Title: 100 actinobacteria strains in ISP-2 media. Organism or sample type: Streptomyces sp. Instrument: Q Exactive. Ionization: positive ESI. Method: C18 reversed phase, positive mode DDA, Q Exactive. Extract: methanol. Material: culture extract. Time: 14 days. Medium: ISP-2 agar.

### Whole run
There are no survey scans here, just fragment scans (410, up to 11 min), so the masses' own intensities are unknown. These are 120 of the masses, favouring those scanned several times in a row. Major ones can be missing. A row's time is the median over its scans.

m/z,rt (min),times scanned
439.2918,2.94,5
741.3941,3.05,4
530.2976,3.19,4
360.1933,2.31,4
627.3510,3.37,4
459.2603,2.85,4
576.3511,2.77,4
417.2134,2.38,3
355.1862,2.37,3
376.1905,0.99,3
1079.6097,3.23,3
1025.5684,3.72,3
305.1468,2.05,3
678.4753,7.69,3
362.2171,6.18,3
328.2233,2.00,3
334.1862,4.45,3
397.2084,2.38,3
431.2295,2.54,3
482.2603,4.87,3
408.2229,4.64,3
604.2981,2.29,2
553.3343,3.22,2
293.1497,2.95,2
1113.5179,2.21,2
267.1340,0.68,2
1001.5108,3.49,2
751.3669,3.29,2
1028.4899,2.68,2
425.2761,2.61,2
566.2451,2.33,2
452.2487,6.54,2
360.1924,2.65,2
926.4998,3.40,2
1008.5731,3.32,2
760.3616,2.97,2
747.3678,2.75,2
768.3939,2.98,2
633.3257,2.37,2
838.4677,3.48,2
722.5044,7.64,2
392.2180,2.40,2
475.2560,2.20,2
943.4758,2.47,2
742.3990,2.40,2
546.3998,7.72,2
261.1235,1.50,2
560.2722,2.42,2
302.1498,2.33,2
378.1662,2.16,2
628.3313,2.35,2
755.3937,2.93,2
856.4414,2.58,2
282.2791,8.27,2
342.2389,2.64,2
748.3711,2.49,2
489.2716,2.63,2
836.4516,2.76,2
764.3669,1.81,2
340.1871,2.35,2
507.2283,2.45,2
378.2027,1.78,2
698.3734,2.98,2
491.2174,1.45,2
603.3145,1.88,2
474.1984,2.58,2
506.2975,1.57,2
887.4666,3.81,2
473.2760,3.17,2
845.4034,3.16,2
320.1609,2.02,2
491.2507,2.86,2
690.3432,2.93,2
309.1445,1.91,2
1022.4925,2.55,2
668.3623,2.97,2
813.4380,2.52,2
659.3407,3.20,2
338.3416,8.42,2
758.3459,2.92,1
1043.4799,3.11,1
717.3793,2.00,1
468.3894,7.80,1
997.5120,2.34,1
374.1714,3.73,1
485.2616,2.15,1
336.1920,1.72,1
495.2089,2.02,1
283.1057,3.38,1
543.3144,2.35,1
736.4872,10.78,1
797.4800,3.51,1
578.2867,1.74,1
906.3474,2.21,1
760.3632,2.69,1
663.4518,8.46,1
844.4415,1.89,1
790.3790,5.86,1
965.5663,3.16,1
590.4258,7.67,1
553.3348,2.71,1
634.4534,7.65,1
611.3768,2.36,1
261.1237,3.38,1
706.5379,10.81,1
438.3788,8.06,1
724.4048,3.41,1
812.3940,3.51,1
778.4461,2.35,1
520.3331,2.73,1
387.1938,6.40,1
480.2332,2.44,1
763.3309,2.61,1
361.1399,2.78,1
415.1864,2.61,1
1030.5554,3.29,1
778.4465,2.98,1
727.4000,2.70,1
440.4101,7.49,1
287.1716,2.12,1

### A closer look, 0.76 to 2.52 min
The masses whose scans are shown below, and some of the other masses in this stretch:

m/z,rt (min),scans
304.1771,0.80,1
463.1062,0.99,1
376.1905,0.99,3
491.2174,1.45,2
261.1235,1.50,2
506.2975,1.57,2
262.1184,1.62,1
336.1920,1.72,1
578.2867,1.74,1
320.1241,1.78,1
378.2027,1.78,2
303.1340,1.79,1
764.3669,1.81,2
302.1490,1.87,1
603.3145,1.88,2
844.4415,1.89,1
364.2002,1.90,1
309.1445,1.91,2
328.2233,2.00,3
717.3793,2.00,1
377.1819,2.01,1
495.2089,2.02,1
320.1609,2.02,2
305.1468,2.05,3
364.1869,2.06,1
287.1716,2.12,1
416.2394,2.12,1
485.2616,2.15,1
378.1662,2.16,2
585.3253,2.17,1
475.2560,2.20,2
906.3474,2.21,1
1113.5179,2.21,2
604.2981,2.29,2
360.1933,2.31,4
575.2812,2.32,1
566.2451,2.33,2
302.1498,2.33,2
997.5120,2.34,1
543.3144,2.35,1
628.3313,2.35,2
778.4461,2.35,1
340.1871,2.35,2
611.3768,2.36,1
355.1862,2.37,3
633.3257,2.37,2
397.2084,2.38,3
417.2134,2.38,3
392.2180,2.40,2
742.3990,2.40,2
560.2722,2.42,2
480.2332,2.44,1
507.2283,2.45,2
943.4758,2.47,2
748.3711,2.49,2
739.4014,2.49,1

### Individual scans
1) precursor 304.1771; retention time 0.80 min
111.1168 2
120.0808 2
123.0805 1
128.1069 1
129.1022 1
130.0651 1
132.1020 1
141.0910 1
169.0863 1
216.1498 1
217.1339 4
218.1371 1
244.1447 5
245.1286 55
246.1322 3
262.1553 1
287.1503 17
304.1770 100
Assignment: Tentatively N=C(N)NCCCC1NC(=O)C(Cc2ccccc2)NC1=O or a related isomer (C15H21N5O2, [M+H]+). Estimated probability 0.65. Likely class: Carboxylic acids and derivatives.
Peak assignments: 217.1339 C13H17N2O+; 244.1447 C14H18N3O+; 245.1286 C14H17N2O2+; 287.1503 C15H19N4O2+; 304.1770 C15H22N5O2+ (precursor)

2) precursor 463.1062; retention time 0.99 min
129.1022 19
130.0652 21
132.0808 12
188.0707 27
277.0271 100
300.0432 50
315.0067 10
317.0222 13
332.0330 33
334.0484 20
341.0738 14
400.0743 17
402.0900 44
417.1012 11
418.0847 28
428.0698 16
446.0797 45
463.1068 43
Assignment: Reads as metal adduct ion. Estimated probability 0.51.

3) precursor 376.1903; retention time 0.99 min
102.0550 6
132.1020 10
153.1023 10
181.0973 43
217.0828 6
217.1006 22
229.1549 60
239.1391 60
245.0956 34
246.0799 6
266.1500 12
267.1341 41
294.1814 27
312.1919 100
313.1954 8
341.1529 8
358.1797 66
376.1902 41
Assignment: C16H30N3O5S+; most likely C16H29N3O5S as [M+H]+. No structure assigned. Estimated probability 0.87.
Peak assignments: 102.0550 C4H8NO2+; 132.1020 C6H14NO2+; 153.1023 C8H13N2O+; 181.0973 C9H13N2O2+; 217.0828 C8H13N2O5+; 217.1006 C9H17N2O2S+; 229.1549 C11H21N2O3+; 239.1391 C12H19N2O3+; 245.0956 C10H17N2O3S+; 246.0799 C10H16NO4S+; 266.1500 C13H20N3O3+; 267.1341 C13H19N2O4+; 294.1814 C15H24N3O3+; 312.1919 C15H26N3O4+; 341.1529 C16H25N2O4S+; 358.1797 C16H28N3O4S+; 376.1902 C16H30N3O5S+ (precursor)

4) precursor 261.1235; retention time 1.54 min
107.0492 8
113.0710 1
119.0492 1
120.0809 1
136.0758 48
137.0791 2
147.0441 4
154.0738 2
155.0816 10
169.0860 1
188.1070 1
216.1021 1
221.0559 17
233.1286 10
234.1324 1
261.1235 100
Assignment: Likely cyclo(tyrosyl-prolyl), O=C1NC(Cc2ccc(O)cc2)C(=O)N2CCCC12 or a close isomer (C14H16N2O3, [M+H]+). Estimated probability 0.83. Likely class: Carboxylic acids and derivatives.
Peak assignments: 107.0492 C7H7O+; 136.0758 C8H10NO+; 147.0441 C9H7O2+; 155.0816 C7H11N2O2+; 233.1286 C13H17N2O2+; 261.1235 C14H17N2O3+ (precursor)

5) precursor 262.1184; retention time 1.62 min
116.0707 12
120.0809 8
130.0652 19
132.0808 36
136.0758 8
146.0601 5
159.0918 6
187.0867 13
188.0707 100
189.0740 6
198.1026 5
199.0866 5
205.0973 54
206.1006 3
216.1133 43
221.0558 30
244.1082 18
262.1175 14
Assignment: Tentatively Glycyl-tryptophan, NCC(=O)NC(Cc1c[nH]c2ccccc12)C(=O)O or a related isomer (C13H15N3O3, [M+H]+). Estimated probability 0.66. Likely class: Carboxylic acids and derivatives.
Peak assignments: 116.0707 C5H10NO2+; 120.0809 C8H10N+; 130.0652 C9H8N+; 132.0808 C9H10N+; 136.0758 C8H10NO+; 146.0601 C9H8NO+; 159.0918 C10H11N2+; 187.0867 C11H11N2O+; 188.0707 C11H10NO2+; 198.1026 C12H12N3+; 199.0866 C12H11N2O+; 205.0973 C11H13N2O2+; 216.1133 C12H14N3O+; 244.1082 C13H14N3O2+; 262.1175 C13H16N3O3+ (precursor)

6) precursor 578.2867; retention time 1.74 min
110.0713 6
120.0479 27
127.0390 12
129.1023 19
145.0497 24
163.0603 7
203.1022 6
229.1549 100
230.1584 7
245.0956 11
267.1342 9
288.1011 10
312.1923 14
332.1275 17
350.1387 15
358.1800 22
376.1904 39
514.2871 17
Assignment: Tentative composition C24H44N5O9S+. Estimated probability 0.59.
Peak assignments: 110.0713 C5H8N3+; 120.0479 C4H10NOS+; 127.0390 C6H7O3+; 145.0497 C6H9O4+; 163.0603 C6H11O5+; 203.1022 C8H15N2O4+; 229.1549 C11H21N2O3+; 267.1342 C13H19N2O4+; 312.1923 C15H26N3O4+; 332.1275 C13H22N3O5S+; 350.1387 C13H24N3O6S+; 358.1800 C16H28N3O4S+; 376.1904 C16H30N3O5S+; 514.2871 C23H40N5O8+

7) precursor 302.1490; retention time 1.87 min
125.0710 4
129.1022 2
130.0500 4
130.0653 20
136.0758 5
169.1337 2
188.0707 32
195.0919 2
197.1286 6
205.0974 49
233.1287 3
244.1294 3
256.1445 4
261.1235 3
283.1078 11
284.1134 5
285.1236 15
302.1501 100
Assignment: Tentatively prolyltryptophan, O=C(O)C(Cc1c[nH]c2ccccc12)NC(=O)C1CCCN1 or a related isomer (C16H19N3O3, [M+H]+). Estimated probability 0.57. Likely class: Carboxylic acids and derivatives.
Peak assignments: 125.0710 C6H9N2O+; 130.0500 C5H8NO3+; 130.0653 C9H8N+; 136.0758 C8H10NO+; 188.0707 C11H10NO2+; 195.0919 C13H11N2+; 197.1286 C10H17N2O2+; 205.0974 C11H13N2O2+; 233.1287 C13H17N2O2+; 256.1445 C15H18N3O+; 261.1235 C14H17N2O3+; 285.1236 C16H17N2O3+; 302.1501 C16H20N3O3+ (precursor)

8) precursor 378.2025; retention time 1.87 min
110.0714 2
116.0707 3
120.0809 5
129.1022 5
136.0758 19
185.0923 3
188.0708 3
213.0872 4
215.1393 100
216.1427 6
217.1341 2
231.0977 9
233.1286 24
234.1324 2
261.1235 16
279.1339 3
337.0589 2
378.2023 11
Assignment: Likely Tyr-Pro-Val, CC(C)C(NC(=O)C1CCCN1C(=O)C(N)Cc1ccc(O)cc1)C(=O)O or a close isomer (C19H27N3O5, [M+H]+). Estimated probability 0.72. Likely class: Carboxylic acids and derivatives.
Peak assignments: 120.0809 C8H10N+; 136.0758 C8H10NO+; 213.0872 C9H13N2O4+; 215.1393 C10H19N2O3+; 231.0977 C9H15N2O5+; 233.1286 C13H17N2O2+; 261.1235 C14H17N2O3+; 378.2023 C19H28N3O5+ (precursor)

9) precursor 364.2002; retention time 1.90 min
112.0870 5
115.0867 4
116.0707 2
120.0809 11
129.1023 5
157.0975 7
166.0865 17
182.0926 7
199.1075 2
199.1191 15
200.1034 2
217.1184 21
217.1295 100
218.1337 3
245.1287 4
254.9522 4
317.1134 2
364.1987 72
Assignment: Tentatively CC(=O)NC(CCCN=C(N)N)C(=O)NC(Cc1ccccc1)C(=O)O or a related isomer (C17H25N5O4, [M+H]+). Estimated probability 0.52. Likely class: Polypeptides.
Peak assignments: 112.0870 C5H10N3+; 120.0809 C8H10N+; 157.0975 C7H13N2O2+; 166.0865 C9H12NO2+; 182.0926 C8H12N3O2+; 199.1191 C8H15N4O2+; 217.1184 C9H17N2O4+; 217.1295 C8H17N4O3+; 364.1987 C17H26N5O4+ (precursor)
Candidates for C17H25N5O4 [M+H]+, with the chance of each: CC(=O)NC(CCCN=C(N)N)C(=O)NC(Cc1ccccc1)C(=O)O 0.41; other 0.59

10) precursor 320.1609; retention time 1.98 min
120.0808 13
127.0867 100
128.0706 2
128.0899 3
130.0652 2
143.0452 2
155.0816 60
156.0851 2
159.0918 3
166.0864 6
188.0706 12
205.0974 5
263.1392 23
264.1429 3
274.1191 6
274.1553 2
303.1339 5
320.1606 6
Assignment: Likely Gly-Pro-Phe, NCC(=O)N1CCCC1C(=O)NC(Cc1ccccc1)C(=O)O or a close isomer (C16H21N3O4, [M+H]+). Estimated probability 0.73. Likely class: Polypeptides.
Peak assignments: 120.0808 C8H10N+; 127.0867 C6H11N2O+; 155.0816 C7H11N2O2+; 166.0864 C9H12NO2+; 188.0706 C11H10NO2+; 205.0974 C11H13N2O2+; 263.1392 C14H19N2O3+; 274.1191 C14H16N3O3+; 303.1339 C16H19N2O4+; 320.1606 C16H22N3O4+ (precursor)

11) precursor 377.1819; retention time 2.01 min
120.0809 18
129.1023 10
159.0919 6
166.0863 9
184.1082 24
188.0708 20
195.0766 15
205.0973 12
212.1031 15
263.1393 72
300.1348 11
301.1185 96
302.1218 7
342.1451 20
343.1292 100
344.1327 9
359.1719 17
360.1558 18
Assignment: Ion formula C18H25N4O5+; adduct and structure open. Estimated probability 1.00.
Peak assignments: 120.0809 C8H10N+; 159.0919 C10H11N2+; 166.0863 C9H12NO2+; 184.1082 C8H14N3O2+; 188.0708 C11H10NO2+; 195.0766 C9H11N2O3+; 205.0973 C11H13N2O2+; 212.1031 C9H14N3O3+; 263.1393 C14H19N2O3+; 300.1348 C16H18N3O3+; 301.1185 C16H17N2O4+; 342.1451 C18H20N3O4+; 359.1719 C18H23N4O4+; 360.1558 C18H22N3O5+

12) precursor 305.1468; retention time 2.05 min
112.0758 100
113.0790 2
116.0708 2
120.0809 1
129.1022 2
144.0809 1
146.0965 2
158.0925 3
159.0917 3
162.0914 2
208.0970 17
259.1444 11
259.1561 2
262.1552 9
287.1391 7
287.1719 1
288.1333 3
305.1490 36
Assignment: Fragments with one fitting formula: 112.0758 C6H10NO+. Ranked ion formulas (unconfirmed): C14H22N2NaO4+, score 0.10.

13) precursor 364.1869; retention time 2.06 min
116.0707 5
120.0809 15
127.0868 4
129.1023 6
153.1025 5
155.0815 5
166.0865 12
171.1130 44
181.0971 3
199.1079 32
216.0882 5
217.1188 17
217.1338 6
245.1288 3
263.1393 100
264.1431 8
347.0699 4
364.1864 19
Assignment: Likely Thr-Pro-Phe, CC(O)C(N)C(=O)N1CCCC1C(=O)NC(Cc1ccccc1)C(=O)O or a close isomer (C18H25N3O5, [M+H]+). Estimated probability 0.75.
Peak assignments: 116.0707 C5H10NO2+; 120.0809 C8H10N+; 127.0868 C6H11N2O+; 153.1025 C8H13N2O+; 155.0815 C7H11N2O2+; 166.0865 C9H12NO2+; 171.1130 C8H15N2O2+; 199.1079 C9H15N2O3+; 217.1188 C9H17N2O4+; 217.1338 C13H17N2O+; 263.1393 C14H19N2O3+; 364.1864 C18H26N3O5+ (precursor)

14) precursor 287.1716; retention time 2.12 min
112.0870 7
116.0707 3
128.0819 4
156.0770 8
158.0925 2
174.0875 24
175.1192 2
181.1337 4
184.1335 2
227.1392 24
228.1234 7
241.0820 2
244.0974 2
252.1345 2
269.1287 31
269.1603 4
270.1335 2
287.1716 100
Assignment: C12H23N4O4+; most likely C12H22N4O4 as [M+H]+. No structure assigned. Estimated probability 0.82. Likely class: Carboxylic acids and derivatives.
Peak assignments: 112.0870 C5H10N3+; 116.0707 C5H10NO2+; 128.0819 C5H10N3O+; 156.0770 C6H10N3O2+; 158.0925 C6H12N3O2+; 174.0875 C6H12N3O3+; 175.1192 C6H15N4O2+; 181.1337 C10H17N2O+; 184.1335 C10H18NO2+; 227.1392 C11H19N2O3+; 228.1234 C11H18NO4+; 252.1345 C12H18N3O3+; 269.1603 C12H21N4O3+; 287.1716 C12H23N4O4+ (precursor)

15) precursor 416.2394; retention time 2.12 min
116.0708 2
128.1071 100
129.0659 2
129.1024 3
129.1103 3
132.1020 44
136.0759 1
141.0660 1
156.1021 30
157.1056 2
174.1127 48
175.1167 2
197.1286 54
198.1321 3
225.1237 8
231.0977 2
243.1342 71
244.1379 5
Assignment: C19H34N3O7+; most likely C19H33N3O7 as [M+H]+. No structure assigned. Estimated probability 0.80.
Peak assignments: 128.1071 C7H14NO+; 132.1020 C6H14NO2+; 156.1021 C8H14NO2+; 174.1127 C8H16NO3+; 197.1286 C10H17N2O2+; 225.1237 C11H17N2O3+; 243.1342 C11H19N2O4+

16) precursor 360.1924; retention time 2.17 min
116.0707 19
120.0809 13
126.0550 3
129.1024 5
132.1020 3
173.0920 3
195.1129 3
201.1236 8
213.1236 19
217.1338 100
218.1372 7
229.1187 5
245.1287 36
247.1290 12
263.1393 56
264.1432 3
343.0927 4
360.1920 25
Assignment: Likely Phe-Pro-Pro, NC(Cc1ccccc1)C(=O)N1CCCC1C(=O)N1CCCC1C(=O)O or a close isomer (C19H25N3O4, [M+H]+). Estimated probability 0.72. Likely class: Polypeptides.
Peak assignments: 116.0707 C5H10NO2+; 120.0809 C8H10N+; 201.1236 C9H17N2O3+; 213.1236 C10H17N2O3+; 217.1338 C13H17N2O+; 229.1187 C10H17N2O4+; 245.1287 C14H17N2O2+; 263.1393 C14H19N2O3+; 360.1920 C19H26N3O4+ (precursor)

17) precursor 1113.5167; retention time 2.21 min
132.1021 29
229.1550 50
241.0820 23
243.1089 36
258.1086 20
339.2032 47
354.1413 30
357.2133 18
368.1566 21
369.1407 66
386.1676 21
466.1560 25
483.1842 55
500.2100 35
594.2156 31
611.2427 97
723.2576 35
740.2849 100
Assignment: Fragments with one fitting formula: 132.1021 C6H14NO2+.

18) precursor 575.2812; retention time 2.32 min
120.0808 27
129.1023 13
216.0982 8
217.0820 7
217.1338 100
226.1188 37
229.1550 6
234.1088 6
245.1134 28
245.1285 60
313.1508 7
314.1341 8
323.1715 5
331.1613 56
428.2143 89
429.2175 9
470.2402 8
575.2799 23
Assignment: Likely NC(=O)CCC(NC(=O)C1CCCN1C(=O)C1CCCN1C(=O)C(N)Cc1ccccc1)C(=O)NC(CO)C(=O)O or a close isomer (C27H38N6O8, [M+H]+). Estimated probability 0.75. Likely class: Polypeptides.
Peak assignments: 120.0808 C8H10N+; 216.0982 C8H14N3O4+; 217.1338 C13H17N2O+; 226.1188 C10H16N3O3+; 229.1550 C11H21N2O3+; 234.1088 C8H16N3O5+; 245.1285 C14H17N2O2+; 313.1508 C13H21N4O5+; 314.1341 C13H20N3O6+; 331.1613 C13H23N4O6+; 428.2143 C18H30N5O7+; 470.2402 C24H32N5O5+; 575.2799 C27H39N6O8+ (precursor)

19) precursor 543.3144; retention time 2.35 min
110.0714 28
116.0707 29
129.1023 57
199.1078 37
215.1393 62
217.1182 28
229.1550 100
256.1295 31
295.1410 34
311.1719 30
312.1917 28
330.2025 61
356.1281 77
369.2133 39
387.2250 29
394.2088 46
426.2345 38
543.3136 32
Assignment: C24H43N6O8+; most likely C24H42N6O8 as [M+H]+. No structure assigned. A better scan would help confirm this. Estimated probability 0.89.
Peak assignments: 110.0714 C5H8N3+; 116.0707 C5H10NO2+; 199.1078 C9H15N2O3+; 215.1393 C10H19N2O3+; 217.1182 C9H17N2O4+; 229.1550 C11H21N2O3+; 256.1295 C11H18N3O4+; 295.1410 C13H19N4O4+; 311.1719 C14H23N4O4+; 312.1917 C15H26N3O4+; 330.2025 C15H28N3O5+; 369.2133 C17H29N4O5+; 387.2250 C17H31N4O6+; 394.2088 C18H28N5O5+; 426.2345 C19H32N5O6+; 543.3136 C24H43N6O8+ (precursor)

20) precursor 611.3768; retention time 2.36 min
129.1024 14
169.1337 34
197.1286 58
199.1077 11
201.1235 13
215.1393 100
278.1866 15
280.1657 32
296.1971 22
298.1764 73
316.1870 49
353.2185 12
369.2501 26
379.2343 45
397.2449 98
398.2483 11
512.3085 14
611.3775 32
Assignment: Tentative composition C29H51N6O8+. Estimated probability 0.63.
Peak assignments: 169.1337 C9H17N2O+; 197.1286 C10H17N2O2+; 199.1077 C9H15N2O3+; 201.1235 C9H17N2O3+; 215.1393 C10H19N2O3+; 278.1866 C15H24N3O2+; 280.1657 C14H22N3O3+; 296.1971 C15H26N3O3+; 298.1764 C14H24N3O4+; 316.1870 C14H26N3O5+; 397.2449 C19H33N4O5+; 512.3085 C24H42N5O7+; 611.3775 C29H51N6O8+ (precursor)

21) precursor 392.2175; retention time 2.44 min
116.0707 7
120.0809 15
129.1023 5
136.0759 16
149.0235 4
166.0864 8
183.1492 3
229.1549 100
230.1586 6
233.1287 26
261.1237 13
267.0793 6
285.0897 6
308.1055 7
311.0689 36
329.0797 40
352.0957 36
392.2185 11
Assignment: Tentatively Tyr-Pro-Ile, CCC(C)C(NC(=O)C1CCCN1C(=O)C(N)Cc1ccc(O)cc1)C(=O)O or a related isomer (C20H29N3O5, [M+H]+). Estimated probability 0.51.
Peak assignments: 116.0707 C5H10NO2+; 120.0809 C8H10N+; 136.0759 C8H10NO+; 166.0864 C9H12NO2+; 229.1549 C11H21N2O3+; 233.1287 C13H17N2O2+; 261.1237 C14H17N2O3+; 392.2185 C20H30N3O5+ (precursor)

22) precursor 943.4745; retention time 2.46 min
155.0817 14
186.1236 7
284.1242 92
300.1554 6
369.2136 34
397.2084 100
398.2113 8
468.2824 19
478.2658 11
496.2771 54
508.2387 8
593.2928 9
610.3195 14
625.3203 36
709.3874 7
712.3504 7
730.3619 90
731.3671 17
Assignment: Tentative composition C40H67N10O16+. Estimated probability 0.55.
Peak assignments: 155.0817 C7H11N2O2+; 186.1236 C8H16N3O2+

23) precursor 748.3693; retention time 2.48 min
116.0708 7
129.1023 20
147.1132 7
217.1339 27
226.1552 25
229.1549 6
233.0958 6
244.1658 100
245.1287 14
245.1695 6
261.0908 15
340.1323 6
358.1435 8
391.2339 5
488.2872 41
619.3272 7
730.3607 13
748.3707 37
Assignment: Likely CSCCC(NC(=O)C(N)CCC(=O)O)C(=O)N1CCCC1C(=O)NC(Cc1ccccc1)C(=O)N1CCCC1C(=O)NC(CCCCN)C(=O)O or a close isomer (C35H53N7O9S, [M+H]+). Estimated probability 0.76. Likely class: Polypeptides.
Peak assignments: 116.0708 C5H10NO2+; 147.1132 C6H15N2O2+; 217.1339 C13H17N2O+; 226.1552 C11H20N3O2+; 229.1549 C11H21N2O3+; 244.1658 C11H22N3O3+; 245.1287 C14H17N2O2+; 619.3272 C30H47N6O6S+; 730.3607 C35H52N7O8S+; 748.3707 C35H54N7O9S+ (precursor)

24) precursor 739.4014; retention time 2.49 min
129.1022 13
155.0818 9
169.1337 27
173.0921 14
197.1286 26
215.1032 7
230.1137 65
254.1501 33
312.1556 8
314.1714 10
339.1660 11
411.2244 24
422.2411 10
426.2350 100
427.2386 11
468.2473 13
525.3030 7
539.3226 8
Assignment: Fragments with one fitting formula: 173.0921 C7H13N2O3+, 169.1337 C9H17N2O+.

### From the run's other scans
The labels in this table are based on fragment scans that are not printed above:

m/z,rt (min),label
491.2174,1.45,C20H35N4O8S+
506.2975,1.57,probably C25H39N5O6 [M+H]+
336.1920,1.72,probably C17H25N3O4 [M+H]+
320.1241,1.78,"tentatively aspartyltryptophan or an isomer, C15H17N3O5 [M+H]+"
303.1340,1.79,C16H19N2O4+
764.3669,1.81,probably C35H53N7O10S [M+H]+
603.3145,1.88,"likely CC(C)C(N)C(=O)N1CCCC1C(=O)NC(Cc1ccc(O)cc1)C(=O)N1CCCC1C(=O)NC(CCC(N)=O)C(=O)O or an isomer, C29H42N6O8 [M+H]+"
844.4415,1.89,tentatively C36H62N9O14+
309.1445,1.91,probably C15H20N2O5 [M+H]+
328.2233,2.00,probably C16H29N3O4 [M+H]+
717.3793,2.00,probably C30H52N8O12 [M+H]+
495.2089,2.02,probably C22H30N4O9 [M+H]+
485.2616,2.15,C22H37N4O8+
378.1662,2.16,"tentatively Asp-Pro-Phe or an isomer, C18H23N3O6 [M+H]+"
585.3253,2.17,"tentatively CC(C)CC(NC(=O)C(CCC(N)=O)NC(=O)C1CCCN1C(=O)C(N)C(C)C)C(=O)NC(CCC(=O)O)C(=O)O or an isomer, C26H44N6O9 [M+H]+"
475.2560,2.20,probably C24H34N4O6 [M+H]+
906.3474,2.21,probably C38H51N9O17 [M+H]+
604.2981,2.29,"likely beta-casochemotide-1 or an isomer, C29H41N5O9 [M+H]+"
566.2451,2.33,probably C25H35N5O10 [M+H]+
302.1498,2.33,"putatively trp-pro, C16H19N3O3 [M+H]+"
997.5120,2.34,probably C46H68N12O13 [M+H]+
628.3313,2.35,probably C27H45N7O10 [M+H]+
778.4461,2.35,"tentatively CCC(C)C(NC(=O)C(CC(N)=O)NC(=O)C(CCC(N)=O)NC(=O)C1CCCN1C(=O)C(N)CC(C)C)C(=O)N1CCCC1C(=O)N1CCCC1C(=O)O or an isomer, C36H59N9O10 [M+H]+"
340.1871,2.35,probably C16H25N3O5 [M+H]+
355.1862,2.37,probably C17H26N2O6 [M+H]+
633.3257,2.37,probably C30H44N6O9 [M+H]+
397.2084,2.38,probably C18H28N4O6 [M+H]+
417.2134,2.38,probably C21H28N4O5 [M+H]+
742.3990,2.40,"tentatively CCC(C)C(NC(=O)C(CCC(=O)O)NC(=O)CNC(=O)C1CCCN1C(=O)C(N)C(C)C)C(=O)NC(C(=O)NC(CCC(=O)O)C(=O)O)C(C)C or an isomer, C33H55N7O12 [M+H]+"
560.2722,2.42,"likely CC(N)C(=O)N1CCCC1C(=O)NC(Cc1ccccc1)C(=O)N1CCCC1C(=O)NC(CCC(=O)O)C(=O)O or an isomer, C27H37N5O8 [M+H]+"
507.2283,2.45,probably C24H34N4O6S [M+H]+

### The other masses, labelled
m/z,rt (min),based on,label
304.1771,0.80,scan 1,"tentatively N=C(N)NCCCC1NC(=O)C(Cc2ccccc2)NC1=O or an isomer, C15H21N5O2 [M+H]+"
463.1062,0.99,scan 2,probably a metal adduct ion
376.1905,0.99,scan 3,probably C16H29N3O5S [M+H]+
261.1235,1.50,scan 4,"likely cyclo(tyrosyl-prolyl) or an isomer, C14H16N2O3 [M+H]+"
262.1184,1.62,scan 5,"tentatively Glycyl-tryptophan or an isomer, C13H15N3O3 [M+H]+"
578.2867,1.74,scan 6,tentatively C24H44N5O9S+
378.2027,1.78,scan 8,"likely Tyr-Pro-Val or an isomer, C19H27N3O5 [M+H]+"
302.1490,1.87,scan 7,"tentatively prolyltryptophan or an isomer, C16H19N3O3 [M+H]+"
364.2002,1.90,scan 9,"tentatively CC(=O)NC(CCCN=C(N)N)C(=O)NC(Cc1ccccc1)C(=O)O or an isomer, C17H25N5O4 [M+H]+"
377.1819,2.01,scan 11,C18H25N4O5+
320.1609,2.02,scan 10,"likely Gly-Pro-Phe or an isomer, C16H21N3O4 [M+H]+"
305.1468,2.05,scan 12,unknown
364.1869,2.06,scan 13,"likely Thr-Pro-Phe or an isomer, C18H25N3O5 [M+H]+"
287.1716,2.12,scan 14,probably C12H22N4O4 [M+H]+
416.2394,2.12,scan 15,probably C19H33N3O7 [M+H]+
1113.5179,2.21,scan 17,unknown
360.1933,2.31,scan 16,"likely Phe-Pro-Pro or an isomer, C19H25N3O4 [M+H]+"
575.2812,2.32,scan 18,"likely NC(=O)CCC(NC(=O)C1CCCN1C(=O)C1CCCN1C(=O)C(N)Cc1ccccc1)C(=O)NC(CO)C(=O)O or an isomer, C27H38N6O8 [M+H]+"
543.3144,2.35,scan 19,probably C24H42N6O8 [M+H]+
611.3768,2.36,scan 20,tentatively C29H51N6O8+
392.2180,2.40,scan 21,"tentatively Tyr-Pro-Ile or an isomer, C20H29N3O5 [M+H]+"
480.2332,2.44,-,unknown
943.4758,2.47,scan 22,tentatively C40H67N10O16+
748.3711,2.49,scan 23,"likely CSCCC(NC(=O)C(N)CCC(=O)O)C(=O)N1CCCC1C(=O)NC(Cc1ccccc1)C(=O)N1CCCC1C(=O)NC(CCCCN)C(=O)O or an isomer, C35H53N7O9S [M+H]+"
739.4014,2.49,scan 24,unknown